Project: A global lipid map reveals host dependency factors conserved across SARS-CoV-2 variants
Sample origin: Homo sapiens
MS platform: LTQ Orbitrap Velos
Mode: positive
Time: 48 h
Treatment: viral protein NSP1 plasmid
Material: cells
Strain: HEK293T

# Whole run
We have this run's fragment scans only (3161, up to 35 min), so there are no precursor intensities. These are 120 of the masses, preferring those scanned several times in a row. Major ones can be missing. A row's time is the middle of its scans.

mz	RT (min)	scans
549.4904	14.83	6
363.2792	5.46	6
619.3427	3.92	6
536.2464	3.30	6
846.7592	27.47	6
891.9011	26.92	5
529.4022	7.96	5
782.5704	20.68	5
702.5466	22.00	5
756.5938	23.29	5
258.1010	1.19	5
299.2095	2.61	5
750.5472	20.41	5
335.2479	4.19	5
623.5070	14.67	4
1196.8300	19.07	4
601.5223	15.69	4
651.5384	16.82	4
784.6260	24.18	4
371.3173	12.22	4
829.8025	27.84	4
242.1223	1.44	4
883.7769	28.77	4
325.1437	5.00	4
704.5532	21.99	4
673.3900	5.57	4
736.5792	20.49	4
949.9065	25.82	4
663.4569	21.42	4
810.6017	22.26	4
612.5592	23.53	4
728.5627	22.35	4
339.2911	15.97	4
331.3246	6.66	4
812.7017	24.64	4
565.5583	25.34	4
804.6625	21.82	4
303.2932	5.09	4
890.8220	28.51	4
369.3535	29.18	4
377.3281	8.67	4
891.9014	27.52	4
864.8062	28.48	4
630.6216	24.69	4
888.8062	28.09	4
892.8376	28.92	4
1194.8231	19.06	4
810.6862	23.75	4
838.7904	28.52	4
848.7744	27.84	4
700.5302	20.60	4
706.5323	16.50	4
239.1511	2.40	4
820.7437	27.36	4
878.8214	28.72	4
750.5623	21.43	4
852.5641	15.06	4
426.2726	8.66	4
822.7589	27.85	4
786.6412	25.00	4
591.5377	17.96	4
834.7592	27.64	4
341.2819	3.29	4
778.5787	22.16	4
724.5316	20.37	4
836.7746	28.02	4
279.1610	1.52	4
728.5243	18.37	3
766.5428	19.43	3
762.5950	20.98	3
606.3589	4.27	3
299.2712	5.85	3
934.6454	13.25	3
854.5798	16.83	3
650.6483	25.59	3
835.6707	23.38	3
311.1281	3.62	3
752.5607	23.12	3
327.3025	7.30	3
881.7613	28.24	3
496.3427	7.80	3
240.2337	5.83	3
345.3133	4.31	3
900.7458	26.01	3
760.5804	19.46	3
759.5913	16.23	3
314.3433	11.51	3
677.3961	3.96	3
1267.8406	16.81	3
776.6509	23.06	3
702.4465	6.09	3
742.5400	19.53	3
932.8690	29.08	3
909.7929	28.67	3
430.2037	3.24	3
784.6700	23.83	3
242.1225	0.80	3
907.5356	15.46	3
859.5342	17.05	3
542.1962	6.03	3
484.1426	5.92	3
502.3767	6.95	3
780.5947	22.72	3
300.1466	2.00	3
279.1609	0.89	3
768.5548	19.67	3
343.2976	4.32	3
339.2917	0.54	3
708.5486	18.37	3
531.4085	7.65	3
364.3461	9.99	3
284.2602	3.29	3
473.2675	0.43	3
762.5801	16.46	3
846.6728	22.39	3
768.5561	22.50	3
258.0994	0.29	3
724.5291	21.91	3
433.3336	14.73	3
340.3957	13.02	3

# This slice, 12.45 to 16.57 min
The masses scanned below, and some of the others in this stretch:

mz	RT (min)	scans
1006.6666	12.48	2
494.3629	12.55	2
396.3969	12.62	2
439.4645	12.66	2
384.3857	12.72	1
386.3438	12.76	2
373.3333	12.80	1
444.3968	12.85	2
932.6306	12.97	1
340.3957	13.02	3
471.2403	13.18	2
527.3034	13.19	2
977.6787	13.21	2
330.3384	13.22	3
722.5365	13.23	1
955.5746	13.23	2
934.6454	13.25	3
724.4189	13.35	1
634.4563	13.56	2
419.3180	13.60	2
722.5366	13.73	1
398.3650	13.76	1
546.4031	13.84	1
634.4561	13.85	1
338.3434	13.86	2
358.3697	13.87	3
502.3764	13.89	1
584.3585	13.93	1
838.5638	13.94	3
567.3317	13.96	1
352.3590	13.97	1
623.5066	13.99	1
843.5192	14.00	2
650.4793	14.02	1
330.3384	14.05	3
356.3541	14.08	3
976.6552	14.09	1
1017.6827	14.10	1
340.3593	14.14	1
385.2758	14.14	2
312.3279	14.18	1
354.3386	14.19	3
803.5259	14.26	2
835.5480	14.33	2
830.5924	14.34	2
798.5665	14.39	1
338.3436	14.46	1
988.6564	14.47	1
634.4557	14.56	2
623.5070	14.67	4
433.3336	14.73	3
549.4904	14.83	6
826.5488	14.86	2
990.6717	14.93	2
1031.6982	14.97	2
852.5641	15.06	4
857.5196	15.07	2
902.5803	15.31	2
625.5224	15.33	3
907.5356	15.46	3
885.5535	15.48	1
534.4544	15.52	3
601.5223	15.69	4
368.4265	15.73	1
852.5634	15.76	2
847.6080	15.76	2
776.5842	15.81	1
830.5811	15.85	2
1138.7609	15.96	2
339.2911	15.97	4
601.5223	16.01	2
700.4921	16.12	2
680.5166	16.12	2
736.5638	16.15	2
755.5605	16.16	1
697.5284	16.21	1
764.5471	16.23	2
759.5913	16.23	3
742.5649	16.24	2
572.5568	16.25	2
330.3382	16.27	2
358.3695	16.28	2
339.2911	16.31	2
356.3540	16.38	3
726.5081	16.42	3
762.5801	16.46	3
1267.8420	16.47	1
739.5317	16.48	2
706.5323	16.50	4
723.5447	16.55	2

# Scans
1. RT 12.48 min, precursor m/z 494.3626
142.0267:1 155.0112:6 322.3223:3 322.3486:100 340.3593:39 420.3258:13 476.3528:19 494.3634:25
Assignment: [M+H]+ of LPE O-20:1, C25H52NO6P.

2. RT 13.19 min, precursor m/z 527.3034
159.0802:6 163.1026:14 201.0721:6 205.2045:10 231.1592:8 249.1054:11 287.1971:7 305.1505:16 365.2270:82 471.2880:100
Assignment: Tentative composition C31H43O7+. This scan alone may not settle the call. Much of the strong signal is not assigned to this ion.

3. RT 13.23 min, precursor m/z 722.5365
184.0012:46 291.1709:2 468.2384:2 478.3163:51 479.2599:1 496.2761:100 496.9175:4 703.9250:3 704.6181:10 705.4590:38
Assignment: Tentative composition C38H77NO9P+. This scan alone may not settle the call.

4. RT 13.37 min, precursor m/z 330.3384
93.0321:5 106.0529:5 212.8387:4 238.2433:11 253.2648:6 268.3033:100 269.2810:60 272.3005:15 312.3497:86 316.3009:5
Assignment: Tentative composition C20H44NO2+. This scan alone may not settle the call. Much of the strong signal is not assigned to this ion.

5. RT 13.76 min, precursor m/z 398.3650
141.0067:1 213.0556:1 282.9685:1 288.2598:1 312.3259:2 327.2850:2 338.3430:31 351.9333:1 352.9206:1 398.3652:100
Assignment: The ion is C24H48NO3+.

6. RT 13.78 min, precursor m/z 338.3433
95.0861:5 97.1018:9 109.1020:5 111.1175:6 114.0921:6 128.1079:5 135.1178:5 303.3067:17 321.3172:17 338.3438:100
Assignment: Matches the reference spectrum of FA 22:1 amide: C22H43NO, ion [M+H]+. Class: fatty acid amide.

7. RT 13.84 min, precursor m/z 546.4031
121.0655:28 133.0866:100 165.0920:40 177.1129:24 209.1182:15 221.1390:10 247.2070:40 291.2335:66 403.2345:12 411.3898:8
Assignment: [M+NH4]+ of C29H52O8; a weak lead is CCCCCCCCCc1ccc(OCCOCCOCCOCCOCCOCCOCCO)cc1 or something close to it.
Candidates for C29H52O8 [M+NH4]+, with the chance of each:
  CCCCCCCCCc1ccc(OCCOCCOCCOCCOCCOCCOCCO)cc1: 0.21
  CCCCCCC(C)(C)c1ccc(OCCOCCOCCOCCOCCOCCOCCO)cc1: 0.17
  something else: 0.62

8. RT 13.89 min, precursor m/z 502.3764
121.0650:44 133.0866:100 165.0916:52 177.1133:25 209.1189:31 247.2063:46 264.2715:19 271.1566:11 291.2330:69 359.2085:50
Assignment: Peaks explained: 359.2085 C18H31O7+, 165.0916 C10H13O2+. [M+NH4]+ of C27H48O7; a weak lead is CCCCCCCCCc1ccc(OCCOCCOCCOCCOCCOCCO)cc1 or something close to it. Class: Benzene and substituted derivatives.
Candidates for C27H48O7 [M+NH4]+, with the chance of each:
  CCCCCCCCCc1ccc(OCCOCCOCCOCCOCCOCCO)cc1: 0.37
  CCCCCCC(C)(C)c1ccc(OCCOCCOCCOCCOCCOCCO)cc1: 0.29
  CCC(C)CCC(CC)c1ccc(OCCOCCOCCOCCOCCOCCO)cc1: 0.04
  something else: 0.30

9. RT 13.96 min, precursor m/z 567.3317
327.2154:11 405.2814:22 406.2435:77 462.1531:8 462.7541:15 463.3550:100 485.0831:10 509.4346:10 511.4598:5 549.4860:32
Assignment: Tentative composition C29H52KO8+. This ion alone may not settle the call.

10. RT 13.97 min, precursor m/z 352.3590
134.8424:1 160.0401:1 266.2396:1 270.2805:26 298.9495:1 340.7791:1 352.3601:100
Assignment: The ion is C23H46NO+.
Candidates for C23H45NO [M+H]+, with the chance of each:
  N-cyclohexylheptadecanamide, CCCCCCCCCCCCCCCCC(=O)NC1CCCCC1: 0.11
  something else: 0.89

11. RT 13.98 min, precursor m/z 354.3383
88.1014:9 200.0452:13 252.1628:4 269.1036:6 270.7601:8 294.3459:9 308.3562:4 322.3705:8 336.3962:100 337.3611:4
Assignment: Tentative composition C22H44NO2+. Much of the strong signal is not assigned to this ion.

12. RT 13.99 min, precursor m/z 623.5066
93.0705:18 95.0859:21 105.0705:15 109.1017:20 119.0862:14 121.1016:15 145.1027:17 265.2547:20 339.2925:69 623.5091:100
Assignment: Fragment formulas: 339.2925 C21H39O3+, 265.2547 C18H33O+, 145.1027 C11H13+, 109.1017 C8H13+, 95.0859 C7H11+, 93.0705 C7H9+. Tentative composition C41H67O4+.

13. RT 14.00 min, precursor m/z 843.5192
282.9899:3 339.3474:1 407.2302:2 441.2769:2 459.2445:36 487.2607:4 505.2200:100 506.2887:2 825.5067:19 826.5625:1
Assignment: C46H77NaO10P+; most likely C46H77O10P as [M+Na]+. No structure assigned. Class: Glycerophospholipids. This scan alone may not settle the call.

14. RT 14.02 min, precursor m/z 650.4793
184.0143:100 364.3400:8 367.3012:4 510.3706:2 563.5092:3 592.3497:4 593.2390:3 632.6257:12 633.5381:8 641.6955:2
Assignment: Tentative composition C34H69NO8P+. Class: Glycerophospholipids.

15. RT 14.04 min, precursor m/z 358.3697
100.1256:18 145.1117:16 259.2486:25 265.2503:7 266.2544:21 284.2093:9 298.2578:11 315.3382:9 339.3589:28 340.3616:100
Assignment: Tentative composition C22H48NO2+.

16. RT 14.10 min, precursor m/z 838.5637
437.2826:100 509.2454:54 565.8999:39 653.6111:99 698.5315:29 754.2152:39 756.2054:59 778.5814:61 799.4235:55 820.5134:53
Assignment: Appears at about the same time as scan 13, and together they fit one molecule, C46H77O10P, as [M+Na]+ there and [M+NH4]+ here. So this ion is probably C46H81NO10P+.

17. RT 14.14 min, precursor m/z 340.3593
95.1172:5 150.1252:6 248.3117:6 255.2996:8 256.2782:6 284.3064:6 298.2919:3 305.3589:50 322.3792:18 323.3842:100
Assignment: Tentative composition C22H46NO+. This scan alone may not settle the call. Much of the strong signal is not assigned to this ion.

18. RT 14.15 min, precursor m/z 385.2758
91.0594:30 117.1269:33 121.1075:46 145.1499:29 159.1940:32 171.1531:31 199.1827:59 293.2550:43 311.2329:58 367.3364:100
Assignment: Tentative composition C25H37O3+. Much of the strong signal is not assigned to this ion.

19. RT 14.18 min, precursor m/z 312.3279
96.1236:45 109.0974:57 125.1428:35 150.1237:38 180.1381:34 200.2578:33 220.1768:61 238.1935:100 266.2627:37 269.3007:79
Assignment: The ion is C20H42NO+. This scan alone may not settle the call. Much of the strong signal is not assigned to this ion.

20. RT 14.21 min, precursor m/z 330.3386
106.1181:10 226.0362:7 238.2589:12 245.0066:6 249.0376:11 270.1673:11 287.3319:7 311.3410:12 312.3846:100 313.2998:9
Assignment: Tentative composition C20H44NO2+. Much of the strong signal is not assigned to this ion.

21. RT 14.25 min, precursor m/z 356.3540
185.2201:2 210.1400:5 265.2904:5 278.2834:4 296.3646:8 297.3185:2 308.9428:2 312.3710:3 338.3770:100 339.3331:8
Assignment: The ion is C22H46NO2+. This scan alone may not settle the call. Much of the strong signal is not assigned to this ion.

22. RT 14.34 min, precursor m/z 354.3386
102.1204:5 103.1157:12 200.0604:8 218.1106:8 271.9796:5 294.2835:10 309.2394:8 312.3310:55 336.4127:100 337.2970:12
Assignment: Tentative composition C22H44NO2+. Much of the strong signal is not assigned to this ion.

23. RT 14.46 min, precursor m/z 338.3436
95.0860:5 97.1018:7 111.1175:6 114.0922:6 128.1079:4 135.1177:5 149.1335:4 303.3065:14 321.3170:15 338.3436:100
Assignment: FA 22:1 amide, C22H43NO, [M+H]+ (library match). (fatty acid amide)

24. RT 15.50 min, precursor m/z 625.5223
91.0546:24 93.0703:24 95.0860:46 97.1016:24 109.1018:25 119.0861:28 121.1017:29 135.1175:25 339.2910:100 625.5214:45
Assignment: Assigned ions: 339.2910 C21H39O3+, 135.1175 C10H15+, 121.1017 C9H13+, 119.0861 C9H11+, 109.1018 C8H13+, 95.0860 C7H11+. C41H69O4+; most likely C41H70O5 as [M+H-H2O]+. No structure assigned. Class: Glycerolipids.

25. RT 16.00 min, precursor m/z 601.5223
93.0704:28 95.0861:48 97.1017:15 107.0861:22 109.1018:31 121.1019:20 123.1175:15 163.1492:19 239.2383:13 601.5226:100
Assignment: Fragment formulas: 163.1492 C12H19+, 121.1019 C9H13+, 109.1018 C8H13+, 107.0861 C8H11+, 95.0861 C7H11+, 93.0704 C7H9+. C39H69O4+; most likely C39H70O5 as [M+H-H2O]+. No structure assigned. Class: Glycerolipids.

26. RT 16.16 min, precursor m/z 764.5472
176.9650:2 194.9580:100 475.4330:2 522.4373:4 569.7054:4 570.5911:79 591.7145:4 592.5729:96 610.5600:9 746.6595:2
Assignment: Tentative composition C40H79NO10P+. This scan alone may not settle the call.

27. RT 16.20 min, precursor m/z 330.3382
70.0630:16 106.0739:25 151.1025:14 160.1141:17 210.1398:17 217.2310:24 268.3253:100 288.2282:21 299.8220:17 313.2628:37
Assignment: Tentative composition C20H44NO2+. Much of the strong signal is not assigned to this ion.

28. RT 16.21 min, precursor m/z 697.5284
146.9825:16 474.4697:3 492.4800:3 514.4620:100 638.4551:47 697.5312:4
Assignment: [M+Na]+ of SM 32:1;O2, C37H75N2O6P.

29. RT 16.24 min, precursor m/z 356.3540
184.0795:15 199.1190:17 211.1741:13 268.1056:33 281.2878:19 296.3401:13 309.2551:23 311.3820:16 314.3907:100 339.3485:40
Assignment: Tentative composition C22H46NO2+.

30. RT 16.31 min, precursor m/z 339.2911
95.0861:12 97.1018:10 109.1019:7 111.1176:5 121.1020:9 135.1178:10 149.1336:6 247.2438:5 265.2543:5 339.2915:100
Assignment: C21H39O3+; most likely C21H40O4 as [M+H-H2O]+. No structure assigned.

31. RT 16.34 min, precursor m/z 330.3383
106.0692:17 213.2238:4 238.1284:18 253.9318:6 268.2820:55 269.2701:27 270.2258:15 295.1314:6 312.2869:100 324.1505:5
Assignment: Tentative composition C20H44NO2+. Much of the strong signal is not assigned to this ion.

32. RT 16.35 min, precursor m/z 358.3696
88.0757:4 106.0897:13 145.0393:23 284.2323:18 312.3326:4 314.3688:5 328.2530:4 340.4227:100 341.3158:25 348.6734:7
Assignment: Tentative composition C22H48NO2+. This scan alone may not settle the call.

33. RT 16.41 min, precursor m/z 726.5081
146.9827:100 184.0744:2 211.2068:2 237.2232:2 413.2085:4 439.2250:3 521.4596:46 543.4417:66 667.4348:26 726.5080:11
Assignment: Losses from the precursor: C3H9N to 667.4348. C38H74NNaO8P+; most likely C38H74NO8P as [M+Na]+. No structure assigned. Class: Glycerophospholipids.

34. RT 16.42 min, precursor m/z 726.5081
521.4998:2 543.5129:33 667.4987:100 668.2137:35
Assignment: C38H74NNaO8P+; most likely C38H74NO8P as [M+Na]+. No structure assigned. Class: Glycerophospholipids. This scan alone may not settle the call.

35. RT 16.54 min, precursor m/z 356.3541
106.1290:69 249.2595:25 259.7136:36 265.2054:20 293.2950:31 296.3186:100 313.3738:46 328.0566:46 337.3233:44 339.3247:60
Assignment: Tentative composition C22H46NO2+. Much of the strong signal is not assigned to this ion.

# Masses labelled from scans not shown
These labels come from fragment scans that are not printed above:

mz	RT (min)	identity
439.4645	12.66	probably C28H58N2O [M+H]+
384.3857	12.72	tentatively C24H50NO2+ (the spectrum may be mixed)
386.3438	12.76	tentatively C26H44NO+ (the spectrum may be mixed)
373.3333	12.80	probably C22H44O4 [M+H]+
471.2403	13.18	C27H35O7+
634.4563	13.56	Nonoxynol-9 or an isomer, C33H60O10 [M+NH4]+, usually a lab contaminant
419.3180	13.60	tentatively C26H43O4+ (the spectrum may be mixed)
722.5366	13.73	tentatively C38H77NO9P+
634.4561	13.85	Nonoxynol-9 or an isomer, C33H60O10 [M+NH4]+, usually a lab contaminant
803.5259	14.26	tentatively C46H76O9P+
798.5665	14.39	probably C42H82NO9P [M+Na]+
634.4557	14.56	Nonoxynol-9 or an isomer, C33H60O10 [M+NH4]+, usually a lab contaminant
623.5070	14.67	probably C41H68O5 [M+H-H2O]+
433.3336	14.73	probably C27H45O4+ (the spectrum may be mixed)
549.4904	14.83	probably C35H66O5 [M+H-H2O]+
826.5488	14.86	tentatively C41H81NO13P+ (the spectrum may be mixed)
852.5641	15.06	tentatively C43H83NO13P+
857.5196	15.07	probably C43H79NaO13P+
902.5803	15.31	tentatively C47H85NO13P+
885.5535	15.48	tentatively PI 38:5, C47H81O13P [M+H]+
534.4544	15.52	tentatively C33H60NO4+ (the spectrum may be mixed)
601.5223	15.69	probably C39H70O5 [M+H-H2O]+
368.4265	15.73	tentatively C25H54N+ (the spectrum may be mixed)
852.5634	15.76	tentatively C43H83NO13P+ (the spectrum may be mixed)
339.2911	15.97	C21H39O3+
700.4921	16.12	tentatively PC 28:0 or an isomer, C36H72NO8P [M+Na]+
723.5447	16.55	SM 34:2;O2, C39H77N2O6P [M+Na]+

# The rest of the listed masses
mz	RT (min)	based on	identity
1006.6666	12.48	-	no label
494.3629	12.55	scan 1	LPE O-20:1, C25H52NO6P [M+H]+
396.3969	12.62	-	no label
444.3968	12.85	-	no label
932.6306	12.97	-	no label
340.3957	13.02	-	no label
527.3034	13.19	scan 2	tentatively C31H43O7+ (the spectrum may be mixed)
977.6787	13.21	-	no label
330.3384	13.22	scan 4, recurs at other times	tentatively C20H44NO2+ (the spectrum may be mixed) (perhaps background, or a peak's tail)
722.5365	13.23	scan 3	tentatively C38H77NO9P+
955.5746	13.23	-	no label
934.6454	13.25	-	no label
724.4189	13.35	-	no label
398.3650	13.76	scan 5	C24H48NO3+
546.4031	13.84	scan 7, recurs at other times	tentatively CCCCCCCCCc1ccc(OCCOCCOCCOCCOCCOCCOCCO)cc1 or an isomer, C29H52O8 [M+NH4]+, usually a lab contaminant (perhaps background, or a peak's tail)
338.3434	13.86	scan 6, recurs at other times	putatively FA 22:1 amide, C22H43NO [M+H]+, usually a lab contaminant (perhaps background, or a peak's tail)
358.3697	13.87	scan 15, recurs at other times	tentatively C22H48NO2+ (perhaps background, or a peak's tail)
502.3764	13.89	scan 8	tentatively CCCCCCCCCc1ccc(OCCOCCOCCOCCOCCOCCO)cc1 or an isomer, C27H48O7 [M+NH4]+, usually a lab contaminant
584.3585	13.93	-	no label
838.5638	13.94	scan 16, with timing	probably [M+NH4]+ of the molecule that gives 843.5192 (C46H77O10P)
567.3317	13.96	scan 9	tentatively C29H52KO8+
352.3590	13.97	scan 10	C23H46NO+
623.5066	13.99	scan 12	tentatively C41H67O4+
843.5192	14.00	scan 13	probably C46H77O10P [M+Na]+
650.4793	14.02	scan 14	tentatively C34H69NO8P+
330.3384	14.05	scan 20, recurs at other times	tentatively C20H44NO2+ (the spectrum may be mixed) (perhaps background, or a peak's tail)
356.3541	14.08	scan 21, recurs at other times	probably C22H46NO2+ (the spectrum may be mixed) (perhaps background, or a peak's tail)
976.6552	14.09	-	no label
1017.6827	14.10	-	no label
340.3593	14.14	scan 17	tentatively C22H46NO+ (the spectrum may be mixed)
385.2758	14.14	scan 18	tentatively C25H37O3+ (the spectrum may be mixed)
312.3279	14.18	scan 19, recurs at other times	probably C20H42NO+ (the spectrum may be mixed) (perhaps background, or a peak's tail)
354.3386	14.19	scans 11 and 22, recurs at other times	tentatively C22H44NO2+ (the spectrum may be mixed) (perhaps background, or a peak's tail)
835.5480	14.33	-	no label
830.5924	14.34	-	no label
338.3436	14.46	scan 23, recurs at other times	putatively FA 22:1 amide, C22H43NO [M+H]+, usually a lab contaminant (perhaps background, or a peak's tail)
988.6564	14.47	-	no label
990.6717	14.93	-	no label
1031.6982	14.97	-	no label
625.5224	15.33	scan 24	probably C41H70O5 [M+H-H2O]+
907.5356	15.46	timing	probably [M+Na]+ of the molecule that gives 885.5535 (tentatively PI 38:5)
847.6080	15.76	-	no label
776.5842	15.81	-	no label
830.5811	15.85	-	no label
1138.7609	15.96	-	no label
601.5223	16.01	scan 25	probably C39H70O5 [M+H-H2O]+
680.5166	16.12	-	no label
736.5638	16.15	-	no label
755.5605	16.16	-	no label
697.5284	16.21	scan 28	SM 32:1;O2, C37H75N2O6P [M+Na]+
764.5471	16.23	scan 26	tentatively C40H79NO10P+
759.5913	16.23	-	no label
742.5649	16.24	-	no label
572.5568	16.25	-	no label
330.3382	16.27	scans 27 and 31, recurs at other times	tentatively C20H44NO2+ (the spectrum may be mixed) (perhaps background, or a peak's tail)
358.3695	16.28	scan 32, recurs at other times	tentatively C22H48NO2+ (perhaps background, or a peak's tail)
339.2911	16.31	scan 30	probably C21H40O4 [M+H-H2O]+
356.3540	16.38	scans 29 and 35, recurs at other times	tentatively C22H46NO2+ (perhaps background, or a peak's tail)
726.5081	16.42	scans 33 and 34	probably C38H74NO8P [M+Na]+
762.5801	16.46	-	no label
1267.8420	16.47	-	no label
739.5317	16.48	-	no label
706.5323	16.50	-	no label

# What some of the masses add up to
- At 14.00 min, 2 masses probably come from one molecule, C46H77O10P: 843.5192 [M+Na]+ and 838.5638 [M+NH4]+.
- At 15.48 min, 2 masses probably come from one molecule, tentatively PI 38:5 (C47H81O13P): 885.5535 [M+H]+ and 907.5356 [M+Na]+.